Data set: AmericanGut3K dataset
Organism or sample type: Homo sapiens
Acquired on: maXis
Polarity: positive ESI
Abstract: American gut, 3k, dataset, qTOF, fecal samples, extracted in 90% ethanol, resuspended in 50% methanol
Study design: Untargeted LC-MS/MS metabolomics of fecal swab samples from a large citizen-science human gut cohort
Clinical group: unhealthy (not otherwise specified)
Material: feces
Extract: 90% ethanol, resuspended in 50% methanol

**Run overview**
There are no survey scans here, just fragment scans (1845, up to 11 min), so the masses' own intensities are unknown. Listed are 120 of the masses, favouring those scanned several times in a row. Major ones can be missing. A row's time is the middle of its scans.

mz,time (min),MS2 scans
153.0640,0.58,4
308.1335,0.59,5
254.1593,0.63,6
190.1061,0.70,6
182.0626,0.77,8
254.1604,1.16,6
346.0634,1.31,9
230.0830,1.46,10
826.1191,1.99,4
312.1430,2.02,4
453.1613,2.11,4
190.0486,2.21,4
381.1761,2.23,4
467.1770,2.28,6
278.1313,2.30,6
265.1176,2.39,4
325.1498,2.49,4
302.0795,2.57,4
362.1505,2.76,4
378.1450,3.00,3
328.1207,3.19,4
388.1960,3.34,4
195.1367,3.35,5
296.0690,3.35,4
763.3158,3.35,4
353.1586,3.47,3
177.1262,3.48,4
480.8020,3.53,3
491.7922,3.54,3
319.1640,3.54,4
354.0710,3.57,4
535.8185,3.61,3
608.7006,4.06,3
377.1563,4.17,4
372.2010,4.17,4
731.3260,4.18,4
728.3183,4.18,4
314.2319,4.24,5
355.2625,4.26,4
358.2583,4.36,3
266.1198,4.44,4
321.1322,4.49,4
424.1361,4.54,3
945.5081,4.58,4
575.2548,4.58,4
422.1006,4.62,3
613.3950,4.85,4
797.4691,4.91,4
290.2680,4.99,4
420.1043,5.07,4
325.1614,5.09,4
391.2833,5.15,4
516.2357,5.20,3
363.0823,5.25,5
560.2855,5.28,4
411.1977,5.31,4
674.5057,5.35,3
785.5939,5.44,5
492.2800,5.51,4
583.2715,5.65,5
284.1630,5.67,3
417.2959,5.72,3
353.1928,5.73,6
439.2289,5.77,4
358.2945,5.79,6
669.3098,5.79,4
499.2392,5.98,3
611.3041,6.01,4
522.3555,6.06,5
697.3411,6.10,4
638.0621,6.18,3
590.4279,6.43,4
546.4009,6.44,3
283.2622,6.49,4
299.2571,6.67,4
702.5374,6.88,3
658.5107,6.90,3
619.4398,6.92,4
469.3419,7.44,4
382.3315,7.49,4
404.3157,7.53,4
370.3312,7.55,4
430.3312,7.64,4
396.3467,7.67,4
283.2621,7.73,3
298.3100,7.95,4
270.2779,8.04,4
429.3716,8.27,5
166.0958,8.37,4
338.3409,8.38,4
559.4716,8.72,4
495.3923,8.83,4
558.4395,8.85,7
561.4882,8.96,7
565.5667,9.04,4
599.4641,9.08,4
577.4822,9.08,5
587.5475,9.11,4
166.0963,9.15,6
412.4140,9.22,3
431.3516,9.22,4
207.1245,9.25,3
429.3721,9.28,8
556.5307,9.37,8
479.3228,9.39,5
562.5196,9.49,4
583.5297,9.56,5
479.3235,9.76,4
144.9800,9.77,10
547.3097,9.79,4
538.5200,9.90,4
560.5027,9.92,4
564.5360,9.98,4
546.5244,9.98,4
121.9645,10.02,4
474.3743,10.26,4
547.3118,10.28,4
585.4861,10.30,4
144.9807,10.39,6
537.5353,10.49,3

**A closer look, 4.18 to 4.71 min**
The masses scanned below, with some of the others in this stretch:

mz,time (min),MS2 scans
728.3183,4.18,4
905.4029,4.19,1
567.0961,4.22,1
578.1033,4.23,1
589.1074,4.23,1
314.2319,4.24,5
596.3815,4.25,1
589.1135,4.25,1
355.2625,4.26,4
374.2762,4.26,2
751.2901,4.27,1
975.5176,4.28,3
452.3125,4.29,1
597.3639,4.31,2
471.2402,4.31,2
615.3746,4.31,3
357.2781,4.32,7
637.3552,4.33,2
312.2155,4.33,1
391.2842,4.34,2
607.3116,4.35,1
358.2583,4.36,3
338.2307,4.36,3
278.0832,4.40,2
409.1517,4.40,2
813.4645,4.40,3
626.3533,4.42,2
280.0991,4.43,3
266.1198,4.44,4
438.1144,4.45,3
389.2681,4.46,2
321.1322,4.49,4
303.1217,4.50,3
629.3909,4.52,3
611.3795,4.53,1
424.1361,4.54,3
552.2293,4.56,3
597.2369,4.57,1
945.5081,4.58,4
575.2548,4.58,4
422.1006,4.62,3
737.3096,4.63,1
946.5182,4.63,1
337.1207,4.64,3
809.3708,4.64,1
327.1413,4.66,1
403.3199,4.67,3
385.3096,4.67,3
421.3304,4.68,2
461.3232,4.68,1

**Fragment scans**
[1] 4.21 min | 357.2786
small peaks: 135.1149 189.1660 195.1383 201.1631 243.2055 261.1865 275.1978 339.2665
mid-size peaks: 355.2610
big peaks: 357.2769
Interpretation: Ion formula C24H37O2+; adduct and structure open.
Fragment ions: 135.1149: C10H15+; 195.1383: C12H19O2+; 201.1631: C15H21+; 275.1978: C18H27O2+; 339.2665: C24H35O+; 357.2769: C24H37O2+ precursor

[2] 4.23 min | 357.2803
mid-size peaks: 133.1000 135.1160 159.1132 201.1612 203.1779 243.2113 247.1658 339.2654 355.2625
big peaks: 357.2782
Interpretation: Ion formula probably C24H37O2+. Class: Steroids and steroid derivatives.
Fragment ions: 133.1000: C10H13+; 135.1160: C10H15+; 201.1612: C15H21+; 203.1779: C15H23+; 247.1658: C16H23O2+; 339.2654: C24H35O+; 357.2782: C24H37O2+ precursor

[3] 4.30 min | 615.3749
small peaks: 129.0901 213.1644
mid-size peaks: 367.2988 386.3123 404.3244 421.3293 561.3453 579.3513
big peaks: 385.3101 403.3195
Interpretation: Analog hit: Cholic acid glucuronide | CC(CCC(=O)O)C1CCC2C3C(O)CC4CC(OC5OC(C(=O)O)C(O)C(O)C5O)CCC4(C)C3CC(O)C12C | [M+H]+ | delta +30.0470 | +C2H6. Formula C32H54O11, [M+H]+. The link is tentative.
Fragment ions: 385.3101: C26H41O2+; 403.3195: C26H43O3+

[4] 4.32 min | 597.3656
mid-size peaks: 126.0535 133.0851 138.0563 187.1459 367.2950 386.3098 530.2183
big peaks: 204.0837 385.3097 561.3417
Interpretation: Appears at about the same time as scan 3, and together they fit one molecule, C32H54O11, as [M+H]+ there and [M+H-H2O]+ here. That would make the ion C32H53O10+.
Fragment ions: 133.0851: C6H13O3+; 187.1459: C14H19+; 367.2950: C26H39O+; 385.3097: C26H41O2+; 561.3417: C32H49O8+

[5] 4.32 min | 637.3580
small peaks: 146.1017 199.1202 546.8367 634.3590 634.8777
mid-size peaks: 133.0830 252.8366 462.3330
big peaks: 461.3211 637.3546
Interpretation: Comes out with scan 3, and together they fit one molecule, C32H54O11, as [M+H]+ there and [M+Na]+ here. That would make the ion C32H54NaO11+.

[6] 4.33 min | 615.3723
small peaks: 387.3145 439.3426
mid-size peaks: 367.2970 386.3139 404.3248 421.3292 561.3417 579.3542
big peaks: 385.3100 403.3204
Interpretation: Ion C32H55O11+, likely [M+H]+ of C32H54O11; structure open. Class: Steroids and steroid derivatives.
Fragment ions: 385.3100: C26H41O2+; 403.3204: C26H43O3+; 421.3292: C26H45O4+; 439.3426: C26H47O5+; 561.3417: C32H49O8+

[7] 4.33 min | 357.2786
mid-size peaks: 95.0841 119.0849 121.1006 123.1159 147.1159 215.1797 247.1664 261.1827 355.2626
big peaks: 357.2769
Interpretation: Ion formula C24H37O2+; adduct and structure open.
Chance of each structure: Isodeoxycholic acid, CC(CCC(=O)O)C1CCC2C3C(O)CC4CCCCC4(C)C3CC(O)C12C as [M+H-2H2O]+: 4%; Deoxycholic acid, CC(CCC(=O)O)C1CCC2C3CCC4CC(O)CCC4(C)C3CC(O)C12C as [M+H-2H2O]+: 4%; CC(CCC(=O)O)C1CCC2C3=CCC4CCCCC4(C)C3CC(O)C21C as [M+H-H2O]+ (in silico): 3%; other: 89%
Fragment ions: 95.0841: C7H11+; 119.0849: C9H11+; 121.1006: C9H13+; 123.1159: C9H15+; 147.1159: C11H15+; 215.1797: C16H23+; 247.1664: C16H23O2+; 261.1827: C17H25O2+; 357.2769: C24H37O2+ precursor

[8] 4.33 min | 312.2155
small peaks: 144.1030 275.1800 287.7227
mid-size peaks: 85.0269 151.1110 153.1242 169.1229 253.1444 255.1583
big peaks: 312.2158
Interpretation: Ion C17H30NO4+, likely [M+H]+ of C17H29NO4; structure open.

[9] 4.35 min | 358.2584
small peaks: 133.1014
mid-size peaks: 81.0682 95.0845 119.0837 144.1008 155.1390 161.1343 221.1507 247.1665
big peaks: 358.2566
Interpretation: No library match. No formula scored well.

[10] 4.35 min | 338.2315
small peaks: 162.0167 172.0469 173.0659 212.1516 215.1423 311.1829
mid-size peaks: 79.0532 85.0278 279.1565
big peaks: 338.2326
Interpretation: acylcarnitine; CAR 12:3; C19H31NO4; [M+H]+.
Fragment ions: 79.0532: C6H7+; 85.0278: C4H5O2+; 279.1565: C16H23O4+; 338.2326: C19H32NO4+ precursor

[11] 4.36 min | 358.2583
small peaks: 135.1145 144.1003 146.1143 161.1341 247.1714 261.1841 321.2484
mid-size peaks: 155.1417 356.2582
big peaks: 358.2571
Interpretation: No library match. No formula scored well.

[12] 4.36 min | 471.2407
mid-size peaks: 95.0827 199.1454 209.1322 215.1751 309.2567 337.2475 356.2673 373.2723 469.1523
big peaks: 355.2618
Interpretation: Ion formula probably C24H39O7S+. Class: Steroids and steroid derivatives.
Fragment ions: 199.1454: C15H19+; 355.2618: C21H39O2S+; 373.2723: C24H37O3+

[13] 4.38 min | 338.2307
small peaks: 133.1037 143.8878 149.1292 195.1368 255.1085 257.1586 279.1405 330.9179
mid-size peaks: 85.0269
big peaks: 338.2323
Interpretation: Ion formula probably C19H32NO4+.

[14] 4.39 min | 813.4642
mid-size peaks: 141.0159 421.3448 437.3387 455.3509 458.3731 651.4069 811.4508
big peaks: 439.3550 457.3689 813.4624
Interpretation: Ion formula probably C42H69O15+.
Chance of each structure for C42H68O15 [M+H]+: Kudzusaponin SA1, CC1(C)CC2C3=CCC4C5(C)CCC(OC6OC(C(=O)O)C(O)C(O)C6OC6OC(CO)C(O)C(O)C6O)C(C)(CO)C5CCC4(C)C3(C)CCC2(C)C(O)C1O: 22%; other: 78%
Fragment ions: 141.0159: C6H5O4+; 437.3387: C30H45O2+; 439.3550: C30H47O2+; 455.3509: C30H47O3+; 651.4069: C36H59O10+; 813.4624: C42H69O15+ precursor

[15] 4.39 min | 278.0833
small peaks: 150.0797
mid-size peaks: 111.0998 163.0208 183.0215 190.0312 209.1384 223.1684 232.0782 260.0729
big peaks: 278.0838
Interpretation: Ion formula probably C14H16NO3S+.

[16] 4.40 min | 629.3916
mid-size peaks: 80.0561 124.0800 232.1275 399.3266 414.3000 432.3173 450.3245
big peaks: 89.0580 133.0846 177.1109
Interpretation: Ion C33H57O11+, likely [M+H]+ of C33H56O11; structure open. Class: Steroids and steroid derivatives. This scan alone may not settle the call.
Fragment ions: 89.0580: C4H9O2+; 133.0846: C6H13O3+; 177.1109: C8H17O4+

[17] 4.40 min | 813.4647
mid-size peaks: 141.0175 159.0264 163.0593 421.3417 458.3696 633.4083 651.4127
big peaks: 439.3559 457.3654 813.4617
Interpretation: Tentatively Kudzusaponin SA1, CC1(C)CC2C3=CCC4C5(C)CCC(OC6OC(C(=O)O)C(O)C(O)C6OC6OC(CO)C(O)C(O)C6O)C(C)(CO)C5CCC4(C)C3(C)CCC2(C)C(O)C1O or a related isomer (C42H68O15, [M+H]+).
Chance of each structure for C42H68O15 [M+H]+: Kudzusaponin SA1, CC1(C)CC2C3=CCC4C5(C)CCC(OC6OC(C(=O)O)C(O)C(O)C6OC6OC(CO)C(O)C(O)C6O)C(C)(CO)C5CCC4(C)C3(C)CCC2(C)C(O)C1O: 35%; CC1(CO)CCC2(CO)C(O)CC3(C)C(=CCC4C5(C)CCC(OC6OC(C(=O)O)C(O)C(OC7OC(CO)C(O)C(O)C7O)C6O)C(C)(C)C5CCC43C)C2C1: 4%; CC1(CO)CC(O)C2(C)CCC3(C)C(=CCC4C5(C)CCC(OC6OC(C(=O)O)C(O)C(O)C6OC6OC(CO)C(O)C(O)C6O)C(C)(CO)C5CCC43C)C2C1: 4%; other: 57%
Fragment ions: 141.0175: C6H5O4+; 159.0264: C6H7O5+; 163.0593: C6H11O5+; 421.3417: C30H45O+; 439.3559: C30H47O2+; 457.3654: C30H49O3+; 633.4083: C40H57O6+; 813.4617: C42H69O15+ precursor

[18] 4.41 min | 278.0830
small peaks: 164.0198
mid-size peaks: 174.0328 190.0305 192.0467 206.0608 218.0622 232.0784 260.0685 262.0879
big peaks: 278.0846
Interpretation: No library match. Tentative formulas, best first: C14H16NO3S+ 0.66. If right, neutral C14H15NO3S, [M+H]+. Under C14H16NO3S+: assigned ions: 232.0784 C13H14NOS+, 218.0622 C12H12NOS+, 206.0608 C11H12NOS+, 192.0467 C10H10NOS+, 190.0305 C10H8NOS+. Neutral losses: CH2O2 to 232.0784, C2H4O2 to 218.0622.

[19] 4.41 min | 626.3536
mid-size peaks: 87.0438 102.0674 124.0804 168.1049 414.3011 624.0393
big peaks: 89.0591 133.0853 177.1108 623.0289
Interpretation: Ion C32H52NO11+, likely [M+H]+ of C32H51NO11; structure open. Class: Steroids and steroid derivatives. This scan alone may not settle the call.
Chance of each structure for C32H51NO11 [M+H]+: Glycochenodeoxycholic acid 3-glucuronide, CC(CCC(=O)NCC(=O)O)C1CCC2C3C(O)CC4CC(OC5OC(C(=O)O)C(O)C(O)C5O)CCC4(C)C3CCC12C: 19%; CC(CCC(=O)NCC(=O)O)C1CCC2C3CCC4CC(OC5OC(C(=O)O)C(O)C(O)C5O)CCC4(C)C3CC(O)C12C (in silico): 6%; other: 75%
Fragment ions: 87.0438: C4H7O2+; 89.0591: C4H9O2+; 133.0853: C6H13O3+; 177.1108: C8H17O4+

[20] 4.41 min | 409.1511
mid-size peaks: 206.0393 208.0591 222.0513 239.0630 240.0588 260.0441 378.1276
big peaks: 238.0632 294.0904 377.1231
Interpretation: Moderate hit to amlodipine, CCOC(=O)C1=C(COCCN)NC(C)=C(C(=O)OC)C1c1ccccc1Cl; C20H25ClN2O5 as [M+H]+. The formula is firmer than the structure. Ambiguous: CCOC(=O)C1=C(COCCN)N=C(C)C(C(=O)OC)C1c1ccccc1Cl fits too.
Fragment ions: 208.0591: C10H10NO4+; 238.0632: C12H13ClNO2+; 239.0630: C10H11N2O5+; 240.0588: C8H15ClNO5+; 260.0441: C14H11ClNO2+; 377.1231: C19H22ClN2O4+

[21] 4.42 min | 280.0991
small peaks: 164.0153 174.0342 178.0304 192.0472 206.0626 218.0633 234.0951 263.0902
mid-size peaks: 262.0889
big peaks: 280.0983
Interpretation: Ion formula C14H18NO3S+; adduct and structure open.
Fragment ions: 164.0153: C8H6NOS+; 174.0342: C10H8NS+; 178.0304: C9H8NOS+; 192.0472: C10H10NOS+; 206.0626: C11H12NOS+; 218.0633: C12H12NOS+; 234.0951: C13H16NOS+; 262.0889: C14H16NO2S+; 280.0983: C14H18NO3S+ precursor

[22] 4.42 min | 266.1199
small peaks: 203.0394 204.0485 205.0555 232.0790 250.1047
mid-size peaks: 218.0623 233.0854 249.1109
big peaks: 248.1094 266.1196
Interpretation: Ion C14H20NO2S+, likely [M+H]+ of C14H19NO2S; structure open.
Fragment ions: 218.0623: C12H12NOS+; 232.0790: C13H14NOS+; 248.1094: C14H18NOS+; 266.1196: C14H20NO2S+ precursor

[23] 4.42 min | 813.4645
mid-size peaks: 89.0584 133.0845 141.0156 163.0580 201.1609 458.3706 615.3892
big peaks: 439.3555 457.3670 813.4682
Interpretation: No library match. No formula scored well. Fragments with one fitting formula: 89.0584 C4H9O2+. Often a marker: 89.0584 (polyethylene glycol unit); isomers are possible.

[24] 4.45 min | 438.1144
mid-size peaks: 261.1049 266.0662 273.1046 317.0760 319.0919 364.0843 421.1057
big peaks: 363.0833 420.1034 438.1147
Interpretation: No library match. No formula scored well. Neutral losses: H2O to 420.1034, C2H5NO2 to 363.0833.

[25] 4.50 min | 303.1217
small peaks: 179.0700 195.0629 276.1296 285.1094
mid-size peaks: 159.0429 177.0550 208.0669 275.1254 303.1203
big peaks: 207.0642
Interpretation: Ion formula C17H19O5+; adduct and structure open.
Fragment ions: 159.0429: C10H7O2+; 195.0629: C10H11O4+; 207.0642: C11H11O4+; 275.1254: C16H19O4+; 285.1094: C17H17O4+; 303.1203: C17H19O5+ precursor

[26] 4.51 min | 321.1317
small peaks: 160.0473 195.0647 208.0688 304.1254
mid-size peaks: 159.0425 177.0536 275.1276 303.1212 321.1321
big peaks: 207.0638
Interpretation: Level 2: mycophenolic acid | C17H20O6 | [M+H]+ | COc1c(C)c2c(c(O)c1CC=C(C)CCC(=O)O)C(=O)OC2.
Fragment ions: 159.0425: C10H7O2+; 177.0536: C10H9O3+; 195.0647: C10H11O4+; 207.0638: C11H11O4+; 275.1276: C16H19O4+; 303.1212: C17H19O5+; 321.1321: C17H21O6+ precursor

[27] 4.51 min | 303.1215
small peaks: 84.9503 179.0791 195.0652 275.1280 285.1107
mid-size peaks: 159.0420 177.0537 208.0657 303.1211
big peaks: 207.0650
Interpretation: Elutes with scan 26, and the two masses fit one molecule, C17H20O6, as [M+H]+ there and [M+H-H2O]+ here. Tentatively mycophenolic acid, COc1c(C)c2c(c(O)c1CC=C(C)CCC(=O)O)C(=O)OC2 (C17H20O6, [M+H-H2O]+). Class: Isocoumarans.
Chance of each structure for C17H20O6 [M+H-H2O]+: mycophenolic acid, COc1c(C)c2c(c(O)c1CC=C(C)CCC(=O)O)C(=O)OC2: 68%; COc1c(C)c2c(c(O)c1CCC1(C)CCC(=O)O1)C(=O)OC2: 5%; COc1c(C)c2c(c(O)c1CC=CCCCC(=O)O)C(=O)OC2: 4%; COc1c(C)c2c(c(O)c1CC=CCC(C)C(=O)O)C(=O)OC2: 4%; COc1c(C)c2c(c(O)c1CC=C(C)CCC(=O)O)C(=O)CO2: 4%; other: 15%
Fragment ions: 159.0420: C10H7O2+; 177.0537: C10H9O3+; 195.0652: C10H11O4+; 207.0650: C11H11O4+; 275.1280: C16H19O4+; 285.1107: C17H17O4+; 303.1211: C17H19O5+ precursor

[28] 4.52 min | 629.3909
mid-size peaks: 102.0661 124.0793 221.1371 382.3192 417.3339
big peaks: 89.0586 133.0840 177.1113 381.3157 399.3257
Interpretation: Ion C33H57O11+, likely [M+H]+ of C33H56O11; structure open.
Chance of each structure for C33H56O11 [M+H]+: CC(CC(CC(C)(C)O)OC1OC(C(=O)O)C(O)C(O)C1O)C1CCC2C3C(O)CC4CC(O)CCC4(C)C3CC(O)C12C: 10%; other: 90%
Fragment ions: 89.0586: C4H9O2+; 133.0840: C6H13O3+; 177.1113: C8H17O4+; 221.1371: C10H21O5+; 399.3257: C27H43O2+; 417.3339: C27H45O3+

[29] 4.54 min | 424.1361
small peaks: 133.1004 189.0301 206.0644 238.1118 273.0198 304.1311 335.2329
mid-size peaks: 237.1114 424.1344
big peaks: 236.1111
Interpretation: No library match. Tentative formulas, best first: C15H26N3O9S+ 0.10.

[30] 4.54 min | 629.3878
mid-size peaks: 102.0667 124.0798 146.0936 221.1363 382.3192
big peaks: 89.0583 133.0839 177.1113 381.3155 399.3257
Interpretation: Ion C33H57O11+, likely [M+H]+ of C33H56O11; structure open. Class: Steroids and steroid derivatives.
Chance of each structure for C33H56O11 [M+H]+: CC(CC(CC(C)(C)O)OC1OC(C(=O)O)C(O)C(O)C1O)C1CCC2C3C(O)CC4CC(O)CCC4(C)C3CC(O)C12C: 10%; other: 90%
Fragment ions: 89.0583: C4H9O2+; 133.0839: C6H13O3+; 177.1113: C8H17O4+; 221.1363: C10H21O5+; 399.3257: C27H43O2+

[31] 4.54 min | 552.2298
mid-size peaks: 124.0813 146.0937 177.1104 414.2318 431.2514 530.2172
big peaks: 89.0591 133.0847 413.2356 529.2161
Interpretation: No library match. No formula scored well. Fragments with one fitting formula: 89.0591 C4H9O2+. Often a marker: 89.0591 (polyethylene glycol unit); isomers are possible.

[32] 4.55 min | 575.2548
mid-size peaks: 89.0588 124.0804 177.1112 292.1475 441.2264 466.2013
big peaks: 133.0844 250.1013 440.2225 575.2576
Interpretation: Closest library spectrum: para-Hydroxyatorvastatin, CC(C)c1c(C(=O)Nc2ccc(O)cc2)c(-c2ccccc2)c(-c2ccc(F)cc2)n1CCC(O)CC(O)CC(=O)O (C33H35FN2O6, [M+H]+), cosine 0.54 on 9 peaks; too weak to name it. No formula scored well. Fragments with one fitting formula: 89.0588 C4H9O2+. Often a marker: 89.0588 (polyethylene glycol unit); isomers are possible.

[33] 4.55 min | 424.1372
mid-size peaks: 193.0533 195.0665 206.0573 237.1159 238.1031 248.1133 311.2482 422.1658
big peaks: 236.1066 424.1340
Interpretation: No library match. Tentative formulas, best first: C15H26N3O9S+ 0.10.

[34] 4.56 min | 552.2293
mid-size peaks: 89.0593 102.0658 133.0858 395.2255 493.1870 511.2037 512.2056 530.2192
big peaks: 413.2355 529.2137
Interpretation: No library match. No formula scored well. Fragments with one fitting formula: 89.0593 C4H9O2+. Often a marker: 89.0593 (polyethylene glycol unit); isomers are possible.

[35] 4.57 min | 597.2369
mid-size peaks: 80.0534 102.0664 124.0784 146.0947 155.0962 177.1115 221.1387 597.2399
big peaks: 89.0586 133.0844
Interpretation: [M+Na]+ of C33H35FN2O6, probably para-Hydroxyatorvastatin, CC(C)c1c(C(=O)Nc2ccc(O)cc2)c(-c2ccccc2)c(-c2ccc(F)cc2)n1CCC(O)CC(O)CC(=O)O. Class: Pyrroles. This ion alone may not settle the call.
Fragment ions: 155.0962: C8H12FN2+

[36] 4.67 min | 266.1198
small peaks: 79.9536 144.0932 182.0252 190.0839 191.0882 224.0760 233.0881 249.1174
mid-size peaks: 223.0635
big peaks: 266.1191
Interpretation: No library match. Tentative formulas, best first: C14H20NO2S+ 0.38.

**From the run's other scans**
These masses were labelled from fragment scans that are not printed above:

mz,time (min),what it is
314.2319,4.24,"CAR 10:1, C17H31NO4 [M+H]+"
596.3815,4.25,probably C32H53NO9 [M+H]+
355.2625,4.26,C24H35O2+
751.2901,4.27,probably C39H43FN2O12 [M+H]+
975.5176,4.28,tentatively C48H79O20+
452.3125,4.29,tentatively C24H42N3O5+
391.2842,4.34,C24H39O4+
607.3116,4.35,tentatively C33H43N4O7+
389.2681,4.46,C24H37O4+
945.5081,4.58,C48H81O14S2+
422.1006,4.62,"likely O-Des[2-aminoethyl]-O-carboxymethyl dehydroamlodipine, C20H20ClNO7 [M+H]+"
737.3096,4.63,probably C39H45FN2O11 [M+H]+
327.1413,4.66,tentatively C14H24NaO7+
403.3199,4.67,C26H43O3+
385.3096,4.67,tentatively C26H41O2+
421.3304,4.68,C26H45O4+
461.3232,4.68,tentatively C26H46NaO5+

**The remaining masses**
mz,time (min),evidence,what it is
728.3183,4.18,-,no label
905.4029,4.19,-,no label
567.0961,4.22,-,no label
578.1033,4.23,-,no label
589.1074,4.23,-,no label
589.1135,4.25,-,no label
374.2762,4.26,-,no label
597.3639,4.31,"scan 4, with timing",probably [M+H-H2O]+ of the molecule that gives 615.3746 (C32H54O11)
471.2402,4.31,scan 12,tentatively C24H39O7S+
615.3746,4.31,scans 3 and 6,probably C32H54O11 [M+H]+
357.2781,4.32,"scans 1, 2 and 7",C24H37O2+
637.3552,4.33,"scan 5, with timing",probably [M+Na]+ of the molecule that gives 615.3746 (C32H54O11)
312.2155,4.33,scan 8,probably C17H29NO4 [M+H]+
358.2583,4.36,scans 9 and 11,no label
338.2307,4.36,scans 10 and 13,"CAR 12:3, C19H31NO4 [M+H]+"
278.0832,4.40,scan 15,tentatively C14H16NO3S+
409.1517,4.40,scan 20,"tentatively amlodipine or an isomer, C20H25ClN2O5 [M+H]+"
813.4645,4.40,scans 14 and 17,"tentatively Kudzusaponin SA1 or an isomer, C42H68O15 [M+H]+"
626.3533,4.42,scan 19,probably C32H51NO11 [M+H]+
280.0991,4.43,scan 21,C14H18NO3S+
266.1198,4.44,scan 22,probably C14H19NO2S [M+H]+
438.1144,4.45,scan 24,no label
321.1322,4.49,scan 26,"putatively mycophenolic acid, C17H20O6 [M+H]+"
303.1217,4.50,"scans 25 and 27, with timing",probably [M+H-H2O]+ of the molecule that gives 321.1322 (putatively mycophenolic acid)
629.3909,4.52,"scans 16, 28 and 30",probably C33H56O11 [M+H]+
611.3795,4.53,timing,probably [M+H-H2O]+ of the molecule that gives 629.3909 (C33H56O11)
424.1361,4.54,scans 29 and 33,no label
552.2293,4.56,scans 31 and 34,no label
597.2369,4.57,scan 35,"likely para-Hydroxyatorvastatin, C33H35FN2O6 [M+Na]+"
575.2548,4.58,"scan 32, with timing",probably [M+H]+ of the molecule that gives 597.2369 (likely para-Hydroxyatorvastatin)
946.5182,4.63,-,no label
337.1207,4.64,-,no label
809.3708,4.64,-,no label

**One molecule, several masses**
- At 4.31 min, 3 masses probably come from one molecule, C32H54O11: 615.3746 [M+H]+, 637.3552 [M+Na]+ and 597.3639 [M+H-H2O]+.
- At 4.49 min, 2 masses probably come from one molecule, putatively mycophenolic acid (C17H20O6): 321.1322 [M+H]+ and 303.1217 [M+H-H2O]+.
- At 4.52 min, 2 masses probably come from one molecule, C33H56O11: 629.3909 [M+H]+ and 611.3795 [M+H-H2O]+.
- At 4.57 min, 2 masses probably come from one molecule, likely para-Hydroxyatorvastatin (C33H35FN2O6): 597.2369 [M+Na]+ and 575.2548 [M+H]+.